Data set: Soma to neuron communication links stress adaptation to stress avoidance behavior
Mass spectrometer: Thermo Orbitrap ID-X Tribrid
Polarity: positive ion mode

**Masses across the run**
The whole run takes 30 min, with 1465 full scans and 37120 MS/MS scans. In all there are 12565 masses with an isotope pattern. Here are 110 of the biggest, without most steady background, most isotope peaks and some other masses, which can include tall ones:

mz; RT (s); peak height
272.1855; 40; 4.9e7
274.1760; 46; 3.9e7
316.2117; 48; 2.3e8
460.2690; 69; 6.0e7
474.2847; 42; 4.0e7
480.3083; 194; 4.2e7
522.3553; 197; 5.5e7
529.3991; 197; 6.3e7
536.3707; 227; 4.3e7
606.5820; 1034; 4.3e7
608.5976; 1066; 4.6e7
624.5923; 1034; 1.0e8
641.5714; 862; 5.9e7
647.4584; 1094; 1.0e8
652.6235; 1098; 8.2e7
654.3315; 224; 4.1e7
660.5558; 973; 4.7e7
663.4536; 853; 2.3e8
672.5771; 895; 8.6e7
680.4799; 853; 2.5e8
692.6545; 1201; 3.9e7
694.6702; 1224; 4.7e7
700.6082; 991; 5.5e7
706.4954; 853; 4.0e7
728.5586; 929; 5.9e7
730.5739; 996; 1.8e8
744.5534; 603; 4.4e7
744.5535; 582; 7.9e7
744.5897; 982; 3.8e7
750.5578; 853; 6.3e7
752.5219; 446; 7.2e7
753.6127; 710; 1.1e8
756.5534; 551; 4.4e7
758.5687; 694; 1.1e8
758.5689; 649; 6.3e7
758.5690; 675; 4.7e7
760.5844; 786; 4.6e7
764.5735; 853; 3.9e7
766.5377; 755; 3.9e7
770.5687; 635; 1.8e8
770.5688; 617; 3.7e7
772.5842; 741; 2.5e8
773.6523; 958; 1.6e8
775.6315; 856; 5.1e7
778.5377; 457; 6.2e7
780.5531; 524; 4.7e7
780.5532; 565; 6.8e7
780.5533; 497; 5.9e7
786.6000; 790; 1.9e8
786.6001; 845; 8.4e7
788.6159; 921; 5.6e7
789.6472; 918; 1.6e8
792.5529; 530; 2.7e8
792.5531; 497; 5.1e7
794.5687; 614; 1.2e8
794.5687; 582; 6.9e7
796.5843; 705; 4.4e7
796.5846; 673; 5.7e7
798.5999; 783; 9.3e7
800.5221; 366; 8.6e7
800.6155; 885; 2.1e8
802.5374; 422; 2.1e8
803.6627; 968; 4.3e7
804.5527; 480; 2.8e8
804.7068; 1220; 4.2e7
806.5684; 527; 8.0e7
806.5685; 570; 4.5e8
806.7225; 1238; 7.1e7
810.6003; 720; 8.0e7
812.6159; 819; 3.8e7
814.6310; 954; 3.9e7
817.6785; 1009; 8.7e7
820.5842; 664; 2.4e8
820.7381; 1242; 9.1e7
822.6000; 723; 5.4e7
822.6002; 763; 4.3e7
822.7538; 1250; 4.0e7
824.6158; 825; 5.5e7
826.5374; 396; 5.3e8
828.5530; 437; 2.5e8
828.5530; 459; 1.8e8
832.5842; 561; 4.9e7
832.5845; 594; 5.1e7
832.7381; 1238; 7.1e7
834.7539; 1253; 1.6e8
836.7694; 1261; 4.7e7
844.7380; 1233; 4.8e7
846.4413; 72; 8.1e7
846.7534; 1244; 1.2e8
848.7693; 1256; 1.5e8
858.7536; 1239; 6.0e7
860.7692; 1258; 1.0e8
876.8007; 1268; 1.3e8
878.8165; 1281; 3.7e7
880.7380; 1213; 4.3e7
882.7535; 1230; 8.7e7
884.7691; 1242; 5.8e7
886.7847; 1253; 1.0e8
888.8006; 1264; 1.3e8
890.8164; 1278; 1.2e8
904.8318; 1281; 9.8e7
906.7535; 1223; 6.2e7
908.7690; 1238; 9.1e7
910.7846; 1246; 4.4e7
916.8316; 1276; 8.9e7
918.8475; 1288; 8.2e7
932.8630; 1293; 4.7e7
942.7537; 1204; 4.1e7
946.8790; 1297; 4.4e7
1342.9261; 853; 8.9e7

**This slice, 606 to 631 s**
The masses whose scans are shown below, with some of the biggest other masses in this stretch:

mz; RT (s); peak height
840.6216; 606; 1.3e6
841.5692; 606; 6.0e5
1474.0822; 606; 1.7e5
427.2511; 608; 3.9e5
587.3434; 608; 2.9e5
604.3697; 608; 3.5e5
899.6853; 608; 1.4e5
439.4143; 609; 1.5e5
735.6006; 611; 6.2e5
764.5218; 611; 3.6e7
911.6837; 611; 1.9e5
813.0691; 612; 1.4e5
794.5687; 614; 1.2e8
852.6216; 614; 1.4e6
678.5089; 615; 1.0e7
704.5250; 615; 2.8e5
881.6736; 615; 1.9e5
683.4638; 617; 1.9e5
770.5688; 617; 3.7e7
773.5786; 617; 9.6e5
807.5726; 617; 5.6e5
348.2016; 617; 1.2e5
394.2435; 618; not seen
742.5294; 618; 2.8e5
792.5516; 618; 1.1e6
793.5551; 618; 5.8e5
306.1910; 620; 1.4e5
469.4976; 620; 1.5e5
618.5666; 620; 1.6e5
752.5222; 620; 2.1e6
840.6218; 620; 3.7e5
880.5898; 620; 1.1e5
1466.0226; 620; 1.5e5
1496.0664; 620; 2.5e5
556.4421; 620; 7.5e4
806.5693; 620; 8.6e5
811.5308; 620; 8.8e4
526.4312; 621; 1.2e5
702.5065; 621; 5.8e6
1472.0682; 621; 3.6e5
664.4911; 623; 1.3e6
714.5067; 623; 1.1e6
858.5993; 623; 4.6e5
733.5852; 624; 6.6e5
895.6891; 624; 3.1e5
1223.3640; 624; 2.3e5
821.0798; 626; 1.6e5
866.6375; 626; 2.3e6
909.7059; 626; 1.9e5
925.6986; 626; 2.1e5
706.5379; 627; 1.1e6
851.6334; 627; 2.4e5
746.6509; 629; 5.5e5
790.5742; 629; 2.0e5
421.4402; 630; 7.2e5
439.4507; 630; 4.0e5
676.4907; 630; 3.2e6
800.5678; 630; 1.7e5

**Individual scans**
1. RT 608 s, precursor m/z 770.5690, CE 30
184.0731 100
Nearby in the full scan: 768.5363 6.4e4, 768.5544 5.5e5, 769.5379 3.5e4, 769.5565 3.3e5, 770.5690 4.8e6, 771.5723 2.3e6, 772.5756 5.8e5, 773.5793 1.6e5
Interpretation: C43H81NO8P+; most likely C43H80NO8P as [M+H]+. No structure assigned. Likely class: Glycerophospholipids.
Peak assignments: 184.0731 C5H15NO4P+

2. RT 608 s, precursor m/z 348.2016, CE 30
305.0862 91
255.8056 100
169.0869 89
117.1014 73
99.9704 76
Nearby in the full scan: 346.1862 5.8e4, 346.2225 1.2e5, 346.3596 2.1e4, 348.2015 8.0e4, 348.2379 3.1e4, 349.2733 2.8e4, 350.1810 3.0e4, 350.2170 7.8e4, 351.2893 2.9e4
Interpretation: Ion formula probably C16H30NO7+. This ion alone may not settle the call. Much of the strong signal is not assigned to this ion.

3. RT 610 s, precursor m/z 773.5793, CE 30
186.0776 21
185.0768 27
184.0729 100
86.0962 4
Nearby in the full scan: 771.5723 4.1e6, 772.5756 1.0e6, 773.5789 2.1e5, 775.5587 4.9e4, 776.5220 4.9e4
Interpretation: Tentatively the lipid PC 34:3 (C42H78NO8P, [M+NH4]+). This ion alone may not settle the call.
Peak assignments: 184.0729 C5H15NO4P+; 86.0962 C5H12N+

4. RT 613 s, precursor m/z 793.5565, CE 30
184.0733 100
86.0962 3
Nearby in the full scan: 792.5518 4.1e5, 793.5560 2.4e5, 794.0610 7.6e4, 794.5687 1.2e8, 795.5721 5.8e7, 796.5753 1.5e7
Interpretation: Tentatively PE-NMe2(20:5(5Z,8Z,11Z,14Z,17Z)/18:1(11Z)), CCC=CCC=CCC=CCC=CCC=CCCCC(=O)OCC(COP(=O)(O)OCCN(C)C)OC(=O)CCCCCCCCCC=CCCCCCC or a related isomer (C45H78NO8P, [M+H]+). Likely class: Glycerophospholipids. What was isolated is the M+1 isotope of that ion.

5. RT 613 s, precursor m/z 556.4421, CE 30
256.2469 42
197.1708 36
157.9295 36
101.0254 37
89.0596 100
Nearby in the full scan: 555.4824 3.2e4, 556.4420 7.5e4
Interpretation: Ion formula probably C28H62NO9+.
Peak assignments: 89.0596 C4H9O2+

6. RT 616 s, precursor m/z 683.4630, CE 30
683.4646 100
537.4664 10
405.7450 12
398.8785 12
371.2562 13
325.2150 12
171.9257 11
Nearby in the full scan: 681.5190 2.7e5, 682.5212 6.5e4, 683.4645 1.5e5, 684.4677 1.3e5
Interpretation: Ion formula probably C43H64NaO5+. This ion alone may not settle the call.

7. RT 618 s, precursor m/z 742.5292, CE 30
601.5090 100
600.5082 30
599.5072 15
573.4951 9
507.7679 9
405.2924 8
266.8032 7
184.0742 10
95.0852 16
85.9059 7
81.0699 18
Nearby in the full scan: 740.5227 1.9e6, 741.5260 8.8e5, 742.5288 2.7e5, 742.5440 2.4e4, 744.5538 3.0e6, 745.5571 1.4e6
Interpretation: Ion formula probably C41H75NO8P+. What was isolated is the M+2 isotope of that ion.

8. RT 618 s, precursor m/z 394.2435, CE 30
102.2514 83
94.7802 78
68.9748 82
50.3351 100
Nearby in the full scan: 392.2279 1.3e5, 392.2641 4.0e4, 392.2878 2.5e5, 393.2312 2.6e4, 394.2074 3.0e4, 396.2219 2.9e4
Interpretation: Ion formula probably C18H36NO8+. This ion alone may not settle the call. Much of the strong signal is not assigned to this ion.

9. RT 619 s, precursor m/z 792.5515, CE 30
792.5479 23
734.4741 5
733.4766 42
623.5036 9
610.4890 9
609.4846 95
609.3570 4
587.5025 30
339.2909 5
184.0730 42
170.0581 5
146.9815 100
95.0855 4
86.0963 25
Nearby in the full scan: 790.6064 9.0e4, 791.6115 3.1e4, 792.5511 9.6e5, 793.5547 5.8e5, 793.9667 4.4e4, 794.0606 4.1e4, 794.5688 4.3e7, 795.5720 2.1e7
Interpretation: Ion formula probably C43H80NNaO8P+.
Peak assignments: 792.5479 precursor; 733.4766 C40H71NaO8P+ (C3H9N lost); 623.5036 C41H67O4+; 587.5025 C38H67O4+; 146.9815 C2H5NaO4P+; 95.0855 C7H11+; 86.0963 C5H12N+

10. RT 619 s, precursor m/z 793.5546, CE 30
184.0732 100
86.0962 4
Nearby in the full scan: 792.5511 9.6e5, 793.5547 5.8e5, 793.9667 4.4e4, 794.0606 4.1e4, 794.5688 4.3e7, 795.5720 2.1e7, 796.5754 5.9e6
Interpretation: Ion formula probably C45H79NO8P+. What was isolated is the M+1 isotope of that ion.

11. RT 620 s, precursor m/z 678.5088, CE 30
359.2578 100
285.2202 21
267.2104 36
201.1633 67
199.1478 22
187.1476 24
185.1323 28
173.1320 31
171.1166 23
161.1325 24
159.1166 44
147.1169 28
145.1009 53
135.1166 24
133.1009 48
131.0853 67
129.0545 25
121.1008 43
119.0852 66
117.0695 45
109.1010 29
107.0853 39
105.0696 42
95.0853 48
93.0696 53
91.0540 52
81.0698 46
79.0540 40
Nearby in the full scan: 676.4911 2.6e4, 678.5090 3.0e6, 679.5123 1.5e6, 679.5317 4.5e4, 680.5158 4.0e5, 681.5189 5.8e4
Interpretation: Lipid: DG 20:5_20:5 (C43H64O5, [M+NH4]+). Double-bond positions are not determined.
Peak assignments: 359.2578 C23H35O3+; 285.2202 C20H29O+; 267.2104 C20H27+; 201.1633 C15H21+; 199.1478 C15H19+; 187.1476 C14H19+; 185.1323 C14H17+; 173.1320 C13H17+; 171.1166 C13H15+; 161.1325 C12H17+; 159.1166 C12H15+; 147.1169 C11H15+; 145.1009 C11H13+; 135.1166 C10H15+; 133.1009 C10H13+; 131.0853 C10H11+; 129.0545 C6H9O3+; 121.1008 C9H13+; 119.0852 C9H11+; 117.0695 C9H9+; 109.1010 C8H13+; 107.0853 C8H11+; 105.0696 C8H9+; 95.0853 C7H11+; 93.0696 C7H9+; 91.0540 C7H7+; 81.0698 C6H9+; 79.0540 C6H7+

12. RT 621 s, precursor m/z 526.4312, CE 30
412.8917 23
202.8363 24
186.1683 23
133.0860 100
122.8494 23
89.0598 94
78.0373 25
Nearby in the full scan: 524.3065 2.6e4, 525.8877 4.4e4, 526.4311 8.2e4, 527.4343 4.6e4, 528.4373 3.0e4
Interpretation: Ion formula probably C27H60NO8+.
Possible structures for C27H56O8 [M+NH4]+ (probability): CCCCCCCCCCCCCOCCOCCOCCOCCOCCOCCOCCO (0.11); something else (0.89)

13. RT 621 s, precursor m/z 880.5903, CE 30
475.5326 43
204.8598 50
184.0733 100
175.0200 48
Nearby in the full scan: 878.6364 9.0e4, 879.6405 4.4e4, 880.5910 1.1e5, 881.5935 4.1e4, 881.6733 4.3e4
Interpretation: Ion formula probably C45H87NO13P+. A better scan would help confirm this. Much of the strong signal is not assigned to this ion.

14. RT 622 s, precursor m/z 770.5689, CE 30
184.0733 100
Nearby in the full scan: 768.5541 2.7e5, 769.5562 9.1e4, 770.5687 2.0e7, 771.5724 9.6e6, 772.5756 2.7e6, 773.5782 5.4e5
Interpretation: C43H81NO8P+; most likely C43H80NO8P as [M+H]+. No structure assigned. Likely class: Glycerophospholipids.
Peak assignments: 184.0733 C5H15NO4P+

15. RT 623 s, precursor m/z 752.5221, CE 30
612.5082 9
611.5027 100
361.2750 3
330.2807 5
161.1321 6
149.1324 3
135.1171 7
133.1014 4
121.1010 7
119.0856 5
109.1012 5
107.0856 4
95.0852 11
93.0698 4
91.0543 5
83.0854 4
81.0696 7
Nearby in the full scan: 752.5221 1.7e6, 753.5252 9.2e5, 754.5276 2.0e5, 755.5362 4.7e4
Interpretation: Lipid: PE 37:5 (C42H74NO8P, [M+H]+). Sum composition; the individual chains are not resolved.
Peak assignments: 611.5027 C40H67O4+ (C2H8NO4P lost); 161.1321 C12H17+; 135.1171 C10H15+; 133.1014 C10H13+; 121.1010 C9H13+; 119.0856 C9H11+; 109.1012 C8H13+; 107.0856 C8H11+; 95.0852 C7H11+; 91.0543 C7H7+; 81.0696 C6H9+

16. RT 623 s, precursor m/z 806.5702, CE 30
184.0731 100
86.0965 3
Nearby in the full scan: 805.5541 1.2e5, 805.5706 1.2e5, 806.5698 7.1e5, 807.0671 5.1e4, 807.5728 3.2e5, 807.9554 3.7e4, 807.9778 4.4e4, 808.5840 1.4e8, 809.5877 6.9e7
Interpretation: [M+H]+ of PC 38:6, C46H80NO8P.
Peak assignments: 184.0731 C5H15NO4P+

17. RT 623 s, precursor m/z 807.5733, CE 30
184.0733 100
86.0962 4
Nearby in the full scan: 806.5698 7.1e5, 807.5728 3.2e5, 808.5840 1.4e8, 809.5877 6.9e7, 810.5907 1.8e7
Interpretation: Probably PC 38:6, C46H80NO8P, as [M+H]+. What was isolated is the M+1 isotope of that ion.

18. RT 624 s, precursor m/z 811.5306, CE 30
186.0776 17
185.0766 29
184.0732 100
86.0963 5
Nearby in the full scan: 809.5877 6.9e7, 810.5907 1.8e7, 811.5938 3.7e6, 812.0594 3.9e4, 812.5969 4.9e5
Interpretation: Composition C44H77NO10P+; not identified further. Likely class: Glycerophospholipids. What was isolated is the M+1 isotope of that ion. The spectrum may be mixed.

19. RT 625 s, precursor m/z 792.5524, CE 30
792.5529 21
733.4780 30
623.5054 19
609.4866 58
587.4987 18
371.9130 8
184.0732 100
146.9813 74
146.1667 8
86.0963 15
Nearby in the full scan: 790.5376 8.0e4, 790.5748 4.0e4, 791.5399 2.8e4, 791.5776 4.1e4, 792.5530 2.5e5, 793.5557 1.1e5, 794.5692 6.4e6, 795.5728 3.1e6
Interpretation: Ion formula probably C43H80NNaO8P+.
Peak assignments: 792.5529 precursor; 733.4780 C40H71NaO8P+ (C3H9N lost); 609.4866 C40H65O4+; 587.4987 C36H68NaO4+; 146.9813 C2H5NaO4P+; 86.0963 C5H12N+

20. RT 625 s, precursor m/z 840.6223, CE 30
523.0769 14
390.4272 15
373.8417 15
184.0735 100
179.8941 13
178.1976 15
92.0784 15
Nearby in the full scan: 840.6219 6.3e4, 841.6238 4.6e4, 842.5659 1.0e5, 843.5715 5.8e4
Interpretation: Ion formula probably C46H87N3O8P+. This ion alone may not settle the call.
Peak assignments: 184.0735 C5H15NO4P+

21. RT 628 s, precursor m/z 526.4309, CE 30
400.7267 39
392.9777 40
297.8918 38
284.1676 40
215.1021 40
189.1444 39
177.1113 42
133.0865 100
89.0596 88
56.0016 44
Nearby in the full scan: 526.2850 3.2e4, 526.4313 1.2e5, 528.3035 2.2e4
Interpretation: Ion formula probably C27H60NO8+.

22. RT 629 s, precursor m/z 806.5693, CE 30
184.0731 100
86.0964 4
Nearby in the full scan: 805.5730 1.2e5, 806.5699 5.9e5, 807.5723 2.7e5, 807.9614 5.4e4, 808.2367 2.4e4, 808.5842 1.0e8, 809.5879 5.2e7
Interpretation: phosphatidylcholine; PC 38:6; C46H80NO8P; [M+H]+.
Peak assignments: 184.0731 C5H15NO4P+; 86.0964 C5H12N+

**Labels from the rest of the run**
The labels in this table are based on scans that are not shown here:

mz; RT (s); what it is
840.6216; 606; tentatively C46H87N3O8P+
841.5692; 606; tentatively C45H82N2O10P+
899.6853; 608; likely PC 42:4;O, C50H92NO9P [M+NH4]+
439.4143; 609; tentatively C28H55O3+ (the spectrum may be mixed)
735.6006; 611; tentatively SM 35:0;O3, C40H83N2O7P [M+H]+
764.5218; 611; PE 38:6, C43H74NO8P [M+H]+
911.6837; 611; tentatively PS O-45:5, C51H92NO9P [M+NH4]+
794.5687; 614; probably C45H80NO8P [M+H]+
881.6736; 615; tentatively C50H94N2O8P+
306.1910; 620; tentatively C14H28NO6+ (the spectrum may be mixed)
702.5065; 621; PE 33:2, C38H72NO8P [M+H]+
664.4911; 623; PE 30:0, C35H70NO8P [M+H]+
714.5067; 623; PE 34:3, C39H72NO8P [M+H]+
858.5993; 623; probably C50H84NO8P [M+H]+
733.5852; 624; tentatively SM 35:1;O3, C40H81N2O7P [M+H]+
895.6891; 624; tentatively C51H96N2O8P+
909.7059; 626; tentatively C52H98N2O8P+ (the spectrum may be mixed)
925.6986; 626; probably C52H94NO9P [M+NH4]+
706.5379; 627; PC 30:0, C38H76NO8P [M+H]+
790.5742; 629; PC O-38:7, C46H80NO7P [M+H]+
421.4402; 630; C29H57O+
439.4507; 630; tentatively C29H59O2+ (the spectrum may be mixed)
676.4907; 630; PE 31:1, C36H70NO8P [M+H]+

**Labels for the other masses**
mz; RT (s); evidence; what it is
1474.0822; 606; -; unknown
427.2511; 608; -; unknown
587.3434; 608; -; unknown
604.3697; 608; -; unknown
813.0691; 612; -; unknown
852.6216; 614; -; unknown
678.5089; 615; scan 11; DG 20:5_20:5, C43H64O5 [M+NH4]+
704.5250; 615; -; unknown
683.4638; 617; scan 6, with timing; probably [M+Na]+ of the molecule that gives 678.5089 (DG 20:5_20:5)
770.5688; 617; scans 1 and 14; probably C43H80NO8P [M+H]+
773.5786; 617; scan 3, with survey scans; probably an isotope peak of 770.5688, and not the ion that its scan alone suggests
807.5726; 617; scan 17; perhaps an isotope peak of C46H81NO8P+
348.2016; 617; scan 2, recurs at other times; tentatively C16H30NO7+ (the spectrum may be mixed) (perhaps background, or a peak's tail)
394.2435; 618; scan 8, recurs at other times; tentatively C18H36NO8+ (the spectrum may be mixed) (not in the survey scan, so doubtful) (perhaps background, or a peak's tail)
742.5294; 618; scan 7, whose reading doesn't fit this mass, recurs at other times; unknown (perhaps background, or a peak's tail)
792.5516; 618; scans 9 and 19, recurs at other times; tentatively C43H80NNaO8P+ (perhaps background, or a peak's tail)
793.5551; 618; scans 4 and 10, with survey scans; probably an isotope peak of 792.5516
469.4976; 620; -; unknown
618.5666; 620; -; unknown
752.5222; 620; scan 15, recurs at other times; PE 37:5, C42H74NO8P [M+H]+ (perhaps background, or a peak's tail)
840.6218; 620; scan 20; tentatively C46H87N3O8P+
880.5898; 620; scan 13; tentatively C45H87NO13P+ (the spectrum may be mixed)
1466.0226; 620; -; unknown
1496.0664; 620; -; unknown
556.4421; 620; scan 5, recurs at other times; tentatively C28H62NO9+ (perhaps background, or a peak's tail)
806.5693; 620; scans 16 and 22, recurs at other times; PC 38:6, C46H80NO8P [M+H]+ (perhaps background, or a peak's tail)
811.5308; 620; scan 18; perhaps an isotope peak of C44H77NO10P+
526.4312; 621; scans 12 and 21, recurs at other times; tentatively C27H60NO8+ (perhaps background, or a peak's tail)
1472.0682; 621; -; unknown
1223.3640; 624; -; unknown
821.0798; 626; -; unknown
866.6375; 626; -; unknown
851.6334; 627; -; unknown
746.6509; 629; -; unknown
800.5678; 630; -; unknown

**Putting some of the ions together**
- At 615 s, 2 masses probably come from one molecule, DG 20:5_20:5 (C43H64O5): 678.5089 [M+NH4]+ and 683.4638 [M+Na]+.